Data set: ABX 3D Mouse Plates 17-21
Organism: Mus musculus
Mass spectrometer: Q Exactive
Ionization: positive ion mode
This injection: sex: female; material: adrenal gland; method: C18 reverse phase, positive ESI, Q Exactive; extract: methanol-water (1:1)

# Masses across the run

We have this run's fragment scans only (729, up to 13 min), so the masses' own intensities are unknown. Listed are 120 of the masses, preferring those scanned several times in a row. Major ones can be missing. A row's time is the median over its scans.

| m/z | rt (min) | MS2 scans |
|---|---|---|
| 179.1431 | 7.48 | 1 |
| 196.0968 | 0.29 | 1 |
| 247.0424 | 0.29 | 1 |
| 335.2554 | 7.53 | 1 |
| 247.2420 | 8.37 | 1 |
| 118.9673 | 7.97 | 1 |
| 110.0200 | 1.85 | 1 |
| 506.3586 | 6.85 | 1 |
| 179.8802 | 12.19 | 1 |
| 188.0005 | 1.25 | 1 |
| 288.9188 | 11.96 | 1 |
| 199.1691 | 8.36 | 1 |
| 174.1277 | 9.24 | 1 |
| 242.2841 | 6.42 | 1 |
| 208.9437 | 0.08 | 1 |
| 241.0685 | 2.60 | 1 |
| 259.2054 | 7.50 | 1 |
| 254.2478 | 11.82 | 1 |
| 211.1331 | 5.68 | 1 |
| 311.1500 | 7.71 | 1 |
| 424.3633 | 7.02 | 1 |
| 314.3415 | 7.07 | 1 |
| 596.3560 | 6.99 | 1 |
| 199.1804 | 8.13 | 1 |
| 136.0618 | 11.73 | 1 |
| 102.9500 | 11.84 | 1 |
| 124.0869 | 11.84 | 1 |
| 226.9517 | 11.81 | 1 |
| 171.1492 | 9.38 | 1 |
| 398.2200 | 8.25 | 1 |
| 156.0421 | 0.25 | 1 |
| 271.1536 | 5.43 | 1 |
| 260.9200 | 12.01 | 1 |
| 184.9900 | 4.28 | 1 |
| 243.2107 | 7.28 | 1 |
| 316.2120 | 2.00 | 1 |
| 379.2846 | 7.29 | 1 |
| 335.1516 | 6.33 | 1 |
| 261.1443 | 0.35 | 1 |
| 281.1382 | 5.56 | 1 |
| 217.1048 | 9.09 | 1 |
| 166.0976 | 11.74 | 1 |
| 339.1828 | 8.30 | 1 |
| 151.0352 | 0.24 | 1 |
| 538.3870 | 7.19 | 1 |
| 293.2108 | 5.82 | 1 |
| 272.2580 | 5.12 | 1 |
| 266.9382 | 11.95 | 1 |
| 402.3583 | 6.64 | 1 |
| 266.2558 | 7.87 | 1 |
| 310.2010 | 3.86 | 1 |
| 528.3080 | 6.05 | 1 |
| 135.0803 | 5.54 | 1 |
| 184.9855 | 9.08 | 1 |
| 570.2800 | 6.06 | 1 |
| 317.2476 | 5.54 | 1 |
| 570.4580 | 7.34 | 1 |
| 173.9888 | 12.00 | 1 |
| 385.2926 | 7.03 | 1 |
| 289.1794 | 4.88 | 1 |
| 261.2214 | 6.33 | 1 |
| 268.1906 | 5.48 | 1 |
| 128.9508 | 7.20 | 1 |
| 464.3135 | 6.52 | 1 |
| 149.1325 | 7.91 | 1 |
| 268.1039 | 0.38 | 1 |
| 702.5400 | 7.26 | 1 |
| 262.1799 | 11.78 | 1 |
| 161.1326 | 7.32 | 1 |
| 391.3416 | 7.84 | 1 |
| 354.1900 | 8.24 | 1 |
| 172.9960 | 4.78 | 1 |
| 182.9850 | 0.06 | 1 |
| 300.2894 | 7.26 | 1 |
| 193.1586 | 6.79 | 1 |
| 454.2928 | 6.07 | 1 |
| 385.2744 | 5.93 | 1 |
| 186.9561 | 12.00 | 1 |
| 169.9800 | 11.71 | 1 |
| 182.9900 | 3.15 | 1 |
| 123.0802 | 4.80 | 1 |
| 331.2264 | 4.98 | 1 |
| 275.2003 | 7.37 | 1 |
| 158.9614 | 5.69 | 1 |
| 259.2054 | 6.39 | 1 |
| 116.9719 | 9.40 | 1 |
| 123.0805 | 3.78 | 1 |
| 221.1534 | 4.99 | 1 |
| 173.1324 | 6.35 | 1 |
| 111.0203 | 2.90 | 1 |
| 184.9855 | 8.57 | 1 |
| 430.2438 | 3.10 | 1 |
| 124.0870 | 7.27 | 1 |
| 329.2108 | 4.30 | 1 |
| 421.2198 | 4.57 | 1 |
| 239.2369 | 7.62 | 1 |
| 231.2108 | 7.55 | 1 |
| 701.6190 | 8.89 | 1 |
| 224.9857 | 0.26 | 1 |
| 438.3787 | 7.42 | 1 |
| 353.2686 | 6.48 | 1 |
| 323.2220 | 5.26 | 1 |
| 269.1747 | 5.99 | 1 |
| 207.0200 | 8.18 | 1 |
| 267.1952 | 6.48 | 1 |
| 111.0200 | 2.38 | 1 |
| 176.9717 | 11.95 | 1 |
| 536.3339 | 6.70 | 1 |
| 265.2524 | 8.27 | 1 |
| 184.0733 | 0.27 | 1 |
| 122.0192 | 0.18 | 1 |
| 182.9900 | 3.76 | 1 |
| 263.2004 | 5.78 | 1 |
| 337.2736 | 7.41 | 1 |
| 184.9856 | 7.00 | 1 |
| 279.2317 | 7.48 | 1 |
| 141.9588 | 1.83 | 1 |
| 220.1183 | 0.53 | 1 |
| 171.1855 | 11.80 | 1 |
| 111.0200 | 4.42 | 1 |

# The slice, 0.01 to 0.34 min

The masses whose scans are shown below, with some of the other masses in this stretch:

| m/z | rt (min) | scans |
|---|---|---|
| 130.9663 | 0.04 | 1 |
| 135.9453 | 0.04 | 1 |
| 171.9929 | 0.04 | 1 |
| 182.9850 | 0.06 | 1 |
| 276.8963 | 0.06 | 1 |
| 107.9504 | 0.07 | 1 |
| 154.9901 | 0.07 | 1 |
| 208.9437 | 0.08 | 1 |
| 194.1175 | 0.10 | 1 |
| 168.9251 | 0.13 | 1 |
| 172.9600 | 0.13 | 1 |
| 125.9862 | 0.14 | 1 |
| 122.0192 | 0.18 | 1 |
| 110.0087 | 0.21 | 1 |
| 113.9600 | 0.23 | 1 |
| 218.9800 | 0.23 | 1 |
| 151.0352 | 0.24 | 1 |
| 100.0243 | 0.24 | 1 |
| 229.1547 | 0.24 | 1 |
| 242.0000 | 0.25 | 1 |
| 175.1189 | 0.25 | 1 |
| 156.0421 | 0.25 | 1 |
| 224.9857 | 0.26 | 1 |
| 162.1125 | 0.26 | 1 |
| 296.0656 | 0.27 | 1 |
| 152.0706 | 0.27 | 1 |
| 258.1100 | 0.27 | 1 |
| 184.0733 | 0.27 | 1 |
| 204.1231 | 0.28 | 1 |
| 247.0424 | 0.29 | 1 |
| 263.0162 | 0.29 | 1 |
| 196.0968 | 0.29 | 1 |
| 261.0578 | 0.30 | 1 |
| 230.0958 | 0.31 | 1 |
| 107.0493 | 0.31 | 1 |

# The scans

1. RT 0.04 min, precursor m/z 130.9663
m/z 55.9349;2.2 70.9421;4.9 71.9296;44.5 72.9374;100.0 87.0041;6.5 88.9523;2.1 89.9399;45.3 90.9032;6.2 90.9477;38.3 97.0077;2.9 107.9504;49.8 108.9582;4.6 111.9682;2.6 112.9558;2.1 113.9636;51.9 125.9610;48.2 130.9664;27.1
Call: Likely inorganic or metal-containing ion.

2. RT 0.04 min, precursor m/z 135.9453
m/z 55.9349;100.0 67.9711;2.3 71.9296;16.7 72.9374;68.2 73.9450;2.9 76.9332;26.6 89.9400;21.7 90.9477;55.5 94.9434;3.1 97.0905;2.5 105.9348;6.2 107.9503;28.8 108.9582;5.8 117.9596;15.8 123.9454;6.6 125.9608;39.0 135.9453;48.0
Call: Likely inorganic or metal-containing ion.

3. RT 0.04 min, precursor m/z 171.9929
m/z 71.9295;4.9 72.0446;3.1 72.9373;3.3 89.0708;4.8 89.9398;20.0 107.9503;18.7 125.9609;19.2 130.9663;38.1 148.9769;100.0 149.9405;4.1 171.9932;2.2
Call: Likely inorganic or metal-containing ion.

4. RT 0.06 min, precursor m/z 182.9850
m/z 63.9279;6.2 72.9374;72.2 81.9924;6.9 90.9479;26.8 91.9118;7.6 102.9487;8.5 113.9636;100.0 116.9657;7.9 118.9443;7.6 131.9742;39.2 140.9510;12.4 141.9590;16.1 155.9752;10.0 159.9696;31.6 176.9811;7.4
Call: Likely inorganic or metal-containing ion.

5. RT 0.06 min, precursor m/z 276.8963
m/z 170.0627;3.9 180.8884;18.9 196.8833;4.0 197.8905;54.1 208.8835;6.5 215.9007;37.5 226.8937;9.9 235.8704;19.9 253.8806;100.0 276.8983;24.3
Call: Likely inorganic or metal-containing ion.

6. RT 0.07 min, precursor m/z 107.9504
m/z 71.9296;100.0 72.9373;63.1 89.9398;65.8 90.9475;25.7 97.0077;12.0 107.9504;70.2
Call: Likely inorganic or metal-containing ion.

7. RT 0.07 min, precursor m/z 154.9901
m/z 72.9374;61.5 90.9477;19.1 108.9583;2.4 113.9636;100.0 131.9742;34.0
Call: Likely inorganic or metal-containing ion.

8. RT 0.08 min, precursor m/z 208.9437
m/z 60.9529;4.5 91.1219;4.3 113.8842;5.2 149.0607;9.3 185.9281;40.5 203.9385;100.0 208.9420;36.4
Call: Likely inorganic or metal-containing ion.

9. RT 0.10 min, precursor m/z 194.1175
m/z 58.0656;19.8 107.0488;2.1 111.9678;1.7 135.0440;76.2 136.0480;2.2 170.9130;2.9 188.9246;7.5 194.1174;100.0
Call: [M]+ of C11H16NO2; best candidate, uncertain: (4-carboxyphenyl)methyl-trimethylazanium, C[N+](C)(C)Cc1ccc(C(=O)O)cc1.
Structure candidates for C11H16NO2 [M]+, most likely first:
  (4-carboxyphenyl)methyl-trimethylazanium, C[N+](C)(C)Cc1ccc(C(=O)O)cc1 0.58
  (3-carboxyphenyl)methyl-trimethylazanium, C[N+](C)(C)Cc1cccc(C(=O)O)c1 0.06
  other 0.36
Peak assignments:
  58.0656 = C3H8N+
  135.0440 = C8H7O2+ (loss of C3H9N)
  194.1174 = C11H16NO2+ (precursor)

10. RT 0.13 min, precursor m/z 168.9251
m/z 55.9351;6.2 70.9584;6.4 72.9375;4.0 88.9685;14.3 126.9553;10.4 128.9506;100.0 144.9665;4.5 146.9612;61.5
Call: Likely inorganic or metal-containing ion.

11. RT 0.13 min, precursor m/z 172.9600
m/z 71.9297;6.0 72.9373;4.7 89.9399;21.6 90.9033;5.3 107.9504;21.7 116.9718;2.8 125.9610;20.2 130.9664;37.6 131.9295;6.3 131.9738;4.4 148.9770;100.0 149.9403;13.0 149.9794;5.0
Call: Likely inorganic or metal-containing ion.

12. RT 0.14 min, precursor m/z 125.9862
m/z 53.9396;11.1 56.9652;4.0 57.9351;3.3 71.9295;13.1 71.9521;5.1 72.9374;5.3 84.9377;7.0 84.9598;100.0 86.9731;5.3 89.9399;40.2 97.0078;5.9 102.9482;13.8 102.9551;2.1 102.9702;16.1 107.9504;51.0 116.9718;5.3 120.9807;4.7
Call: Likely inorganic or metal-containing ion.

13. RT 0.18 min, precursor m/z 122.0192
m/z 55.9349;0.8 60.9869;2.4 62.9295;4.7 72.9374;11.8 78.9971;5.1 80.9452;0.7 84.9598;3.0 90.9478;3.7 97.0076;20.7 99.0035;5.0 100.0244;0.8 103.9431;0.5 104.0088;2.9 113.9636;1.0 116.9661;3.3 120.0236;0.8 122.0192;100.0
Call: Reads as magnesium adduct ion (MgC3H7O2Na+). A better scan would help confirm this.

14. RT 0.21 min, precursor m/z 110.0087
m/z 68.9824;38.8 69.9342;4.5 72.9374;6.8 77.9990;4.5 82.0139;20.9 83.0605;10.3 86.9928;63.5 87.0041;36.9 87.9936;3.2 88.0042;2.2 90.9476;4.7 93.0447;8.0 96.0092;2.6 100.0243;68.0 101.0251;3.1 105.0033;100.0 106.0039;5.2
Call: Reads as magnesium adduct ion (MgC3H4NO2+).

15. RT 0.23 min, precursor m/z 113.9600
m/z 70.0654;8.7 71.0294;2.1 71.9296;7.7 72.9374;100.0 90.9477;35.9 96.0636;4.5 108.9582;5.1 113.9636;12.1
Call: Likely inorganic or metal-containing ion.

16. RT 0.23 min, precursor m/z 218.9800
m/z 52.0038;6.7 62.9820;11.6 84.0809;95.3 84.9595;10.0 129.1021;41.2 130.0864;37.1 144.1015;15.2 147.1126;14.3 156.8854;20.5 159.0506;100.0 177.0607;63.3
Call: Unknown.

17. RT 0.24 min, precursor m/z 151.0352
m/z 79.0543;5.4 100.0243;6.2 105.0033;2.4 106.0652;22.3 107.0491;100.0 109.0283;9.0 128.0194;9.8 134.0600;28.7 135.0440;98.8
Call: Reads as magnesium adduct ion (MgC5H7N2O2+). A better scan would help confirm this.

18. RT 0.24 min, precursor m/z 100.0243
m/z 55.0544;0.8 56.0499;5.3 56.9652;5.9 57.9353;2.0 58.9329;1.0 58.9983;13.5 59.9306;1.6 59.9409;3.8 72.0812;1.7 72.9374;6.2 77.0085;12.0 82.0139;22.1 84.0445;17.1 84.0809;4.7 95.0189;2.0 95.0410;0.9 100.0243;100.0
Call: Precursor loses H2O to 82.0139.

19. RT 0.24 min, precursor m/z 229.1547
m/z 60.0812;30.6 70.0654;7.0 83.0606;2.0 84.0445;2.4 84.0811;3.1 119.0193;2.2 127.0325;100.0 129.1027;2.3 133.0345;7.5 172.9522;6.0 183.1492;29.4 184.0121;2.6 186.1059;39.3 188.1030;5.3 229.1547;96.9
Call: Composition C11H21N2O3+; not identified further. A better scan would help confirm this.

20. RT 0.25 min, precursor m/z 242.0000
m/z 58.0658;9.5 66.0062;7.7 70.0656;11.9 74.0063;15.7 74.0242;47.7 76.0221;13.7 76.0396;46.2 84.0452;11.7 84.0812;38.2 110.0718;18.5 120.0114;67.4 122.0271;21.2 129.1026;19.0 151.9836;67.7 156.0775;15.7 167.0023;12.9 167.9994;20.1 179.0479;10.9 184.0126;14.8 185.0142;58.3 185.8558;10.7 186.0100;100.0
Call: Likely inorganic or metal-containing ion. A better scan would help confirm this.

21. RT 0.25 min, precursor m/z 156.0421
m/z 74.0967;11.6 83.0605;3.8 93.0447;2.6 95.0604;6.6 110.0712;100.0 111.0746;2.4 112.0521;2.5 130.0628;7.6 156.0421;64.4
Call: Likely inorganic or metal-containing ion. A better scan would help confirm this.

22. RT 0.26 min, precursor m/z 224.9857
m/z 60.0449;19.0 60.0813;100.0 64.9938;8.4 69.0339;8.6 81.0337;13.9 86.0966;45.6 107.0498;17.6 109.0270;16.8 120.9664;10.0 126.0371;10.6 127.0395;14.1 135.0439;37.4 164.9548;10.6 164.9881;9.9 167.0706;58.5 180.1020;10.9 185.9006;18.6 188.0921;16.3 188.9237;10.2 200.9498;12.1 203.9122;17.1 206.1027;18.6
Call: Not annotated.

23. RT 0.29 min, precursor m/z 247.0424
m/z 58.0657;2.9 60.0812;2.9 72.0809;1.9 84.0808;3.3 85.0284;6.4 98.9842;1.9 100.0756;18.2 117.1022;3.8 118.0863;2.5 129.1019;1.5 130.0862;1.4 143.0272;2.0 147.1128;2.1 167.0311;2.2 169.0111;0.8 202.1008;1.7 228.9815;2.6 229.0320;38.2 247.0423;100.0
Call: Ion C7H12NaO8+, likely [M+Na]+ of C7H12O8; structure open.
Structure candidates for C7H12O8 [M+Na]+, most likely first:
  2,3-dihydroxy-3-(3,4,5-trihydroxyoxolan-2-yl)propanoic acid, O=C(O)C(O)C(O)C1OC(O)C(O)C1O 0.09
  O=C(O)OCC1OC(O)C(O)C(O)C1O 0.04
  2,3,4,5,6-pentahydroxy-7-oxoheptanoic acid, O=CC(O)C(O)C(O)C(O)C(O)C(=O)O 0.03
  other 0.84
Peak assignments:
  85.0284 = C4H5O2+
  167.0311 = C6H8NaO4+ (loss of CH4O4)
  229.0320 = C7H10NaO7+ (loss of H2O)
  247.0423 = C7H12NaO8+ (precursor)

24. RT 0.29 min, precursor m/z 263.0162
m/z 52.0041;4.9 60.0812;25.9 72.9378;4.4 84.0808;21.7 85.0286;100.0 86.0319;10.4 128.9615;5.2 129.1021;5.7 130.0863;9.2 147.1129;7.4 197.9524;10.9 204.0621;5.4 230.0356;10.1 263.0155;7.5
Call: Appears at about the same time as scan 23, and the two masses fit one molecule, C7H12O8, as [M+Na]+ there and [M+K]+ here. From this scan alone: Low-mass fragments fit 85.0286 C4H5O2+, 60.0812 C3H10N+. Commonly read as 85.0286 (the acylcarnitine marker), though other structures fit.

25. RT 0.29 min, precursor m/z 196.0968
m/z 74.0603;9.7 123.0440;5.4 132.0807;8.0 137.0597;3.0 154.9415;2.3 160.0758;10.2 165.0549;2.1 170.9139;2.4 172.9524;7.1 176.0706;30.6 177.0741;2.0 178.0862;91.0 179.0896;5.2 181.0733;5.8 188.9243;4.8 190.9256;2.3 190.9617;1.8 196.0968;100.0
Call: [M+H]+ of C10H13NO3; best candidate, uncertain: N-methyl-4,6,7-trihydroxy-1,2,3,4-tetrahydroisoquinoline, CN1Cc2cc(O)c(O)cc2C(O)C1.
Structure candidates for C10H13NO3 [M+H]+, most likely first:
  N-methyl-4,6,7-trihydroxy-1,2,3,4-tetrahydroisoquinoline, CN1Cc2cc(O)c(O)cc2C(O)C1 0.55
  2-methyl-3,4-dihydro-1H-isoquinoline-4,7,8-triol, CN1Cc2c(ccc(O)c2O)C(O)C1 0.09
  CN1Cc2cc(O)c(O)cc2CC1O (in silico) 0.03
  other 0.33
Peak assignments:
  74.0603 = C3H8NO+
  123.0440 = C7H7O2+ (loss of C3H7NO)
  132.0807 = C9H10N+ (loss of CH2O2 + H2O)
  160.0758 = C10H10NO+ (loss of 2 H2O)
  178.0862 = C10H12NO2+ (loss of H2O)
  196.0968 = C10H14NO3+ (precursor)

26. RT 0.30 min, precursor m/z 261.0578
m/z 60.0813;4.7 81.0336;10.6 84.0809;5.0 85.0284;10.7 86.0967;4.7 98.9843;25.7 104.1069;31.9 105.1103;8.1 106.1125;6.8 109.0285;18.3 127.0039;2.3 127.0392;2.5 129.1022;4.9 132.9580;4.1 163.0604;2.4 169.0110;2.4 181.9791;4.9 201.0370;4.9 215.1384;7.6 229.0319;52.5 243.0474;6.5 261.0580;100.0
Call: Ion C8H14NaO8+, likely [M+Na]+ of C8H14O8; structure open.
Structure candidates for C8H14O8 [M+Na]+, most likely first:
  mucic acid dimethyl ester, COC(=O)C(O)C(O)C(O)C(O)C(=O)OC 0.21
  other 0.79
Peak assignments:
  81.0336 = C5H5O+
  85.0284 = C4H5O2+
  109.0285 = C6H5O2+
  127.0392 = C6H7O3+
  163.0604 = C6H11O5+ (loss of C2H3NaO3)
  169.0110 = C5H6NaO5+ (loss of C3H8O3)
  201.0370 = C6H10NaO6+ (loss of C2H4O2)
  229.0319 = C7H10NaO7+ (loss of CH4O)
  243.0474 = C8H12NaO7+ (loss of H2O)
  261.0580 = C8H14NaO8+ (precursor)

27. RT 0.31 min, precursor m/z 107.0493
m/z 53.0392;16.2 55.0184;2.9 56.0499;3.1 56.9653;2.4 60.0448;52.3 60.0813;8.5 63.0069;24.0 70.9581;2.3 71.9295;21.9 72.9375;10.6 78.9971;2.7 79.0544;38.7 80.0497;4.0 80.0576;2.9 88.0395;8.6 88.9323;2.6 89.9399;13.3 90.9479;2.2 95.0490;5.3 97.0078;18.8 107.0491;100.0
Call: Composition C7H7O+; not identified further. Possibly formed in the source.

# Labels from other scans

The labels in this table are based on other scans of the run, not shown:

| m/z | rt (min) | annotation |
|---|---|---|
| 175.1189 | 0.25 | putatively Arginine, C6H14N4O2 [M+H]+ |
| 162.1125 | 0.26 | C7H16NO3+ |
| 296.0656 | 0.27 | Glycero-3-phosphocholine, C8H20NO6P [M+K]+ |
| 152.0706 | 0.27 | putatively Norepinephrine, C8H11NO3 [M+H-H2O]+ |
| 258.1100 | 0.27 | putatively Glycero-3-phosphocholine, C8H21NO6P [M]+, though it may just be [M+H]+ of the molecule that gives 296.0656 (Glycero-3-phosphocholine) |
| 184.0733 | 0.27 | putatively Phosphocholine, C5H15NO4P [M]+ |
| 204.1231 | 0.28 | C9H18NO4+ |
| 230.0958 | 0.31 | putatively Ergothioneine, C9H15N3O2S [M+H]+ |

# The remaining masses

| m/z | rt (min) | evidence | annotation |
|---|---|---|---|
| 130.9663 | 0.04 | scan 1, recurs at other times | probably an inorganic or metal-containing ion (perhaps background, or a peak's tail) |
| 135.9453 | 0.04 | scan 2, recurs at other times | probably an inorganic or metal-containing ion (perhaps background, or a peak's tail) |
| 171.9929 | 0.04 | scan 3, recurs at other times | probably an inorganic or metal-containing ion (perhaps background, or a peak's tail) |
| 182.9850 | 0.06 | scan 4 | probably an inorganic or metal-containing ion |
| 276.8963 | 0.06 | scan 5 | probably an inorganic or metal-containing ion |
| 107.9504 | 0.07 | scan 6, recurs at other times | probably an inorganic or metal-containing ion (perhaps background, or a peak's tail) |
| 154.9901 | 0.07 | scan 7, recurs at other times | probably an inorganic or metal-containing ion (perhaps background, or a peak's tail) |
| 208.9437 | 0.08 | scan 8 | probably an inorganic or metal-containing ion |
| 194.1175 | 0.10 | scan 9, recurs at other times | tentatively (4-carboxyphenyl)methyl-trimethylazanium, C11H16NO2 [M]+, usually a lab contaminant (perhaps background, or a peak's tail) |
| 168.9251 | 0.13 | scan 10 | probably an inorganic or metal-containing ion |
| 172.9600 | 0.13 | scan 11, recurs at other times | probably an inorganic or metal-containing ion (perhaps background, or a peak's tail) |
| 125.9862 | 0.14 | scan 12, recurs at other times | probably an inorganic or metal-containing ion (perhaps background, or a peak's tail) |
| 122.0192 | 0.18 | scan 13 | probably a magnesium adduct ion |
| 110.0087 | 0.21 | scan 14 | probably a magnesium adduct ion |
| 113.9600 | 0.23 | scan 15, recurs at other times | probably an inorganic or metal-containing ion (perhaps background, or a peak's tail) |
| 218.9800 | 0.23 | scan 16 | unknown |
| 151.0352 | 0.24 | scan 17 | probably a magnesium adduct ion |
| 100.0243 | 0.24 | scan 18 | unknown |
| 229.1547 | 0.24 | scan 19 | probably C11H21N2O3+ |
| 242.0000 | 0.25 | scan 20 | probably an inorganic or metal-containing ion |
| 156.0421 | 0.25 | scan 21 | probably an inorganic or metal-containing ion |
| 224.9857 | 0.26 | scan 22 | unknown |
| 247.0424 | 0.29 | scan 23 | probably C7H12O8 [M+Na]+ |
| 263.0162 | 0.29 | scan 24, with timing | probably [M+K]+ of the molecule that gives 247.0424 (C7H12O8) |
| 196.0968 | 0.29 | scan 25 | tentatively N-methyl-4,6,7-trihydroxy-1,2,3,4-tetrahydroisoquinoline, C10H13NO3 [M+H]+ |
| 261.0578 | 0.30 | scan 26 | probably C8H14O8 [M+Na]+ |
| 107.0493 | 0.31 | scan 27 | probably C7H7O+ |

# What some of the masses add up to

- At 0.29 min, 2 masses probably come from one molecule, C7H12O8: 247.0424 [M+Na]+ and 263.0162 [M+K]+.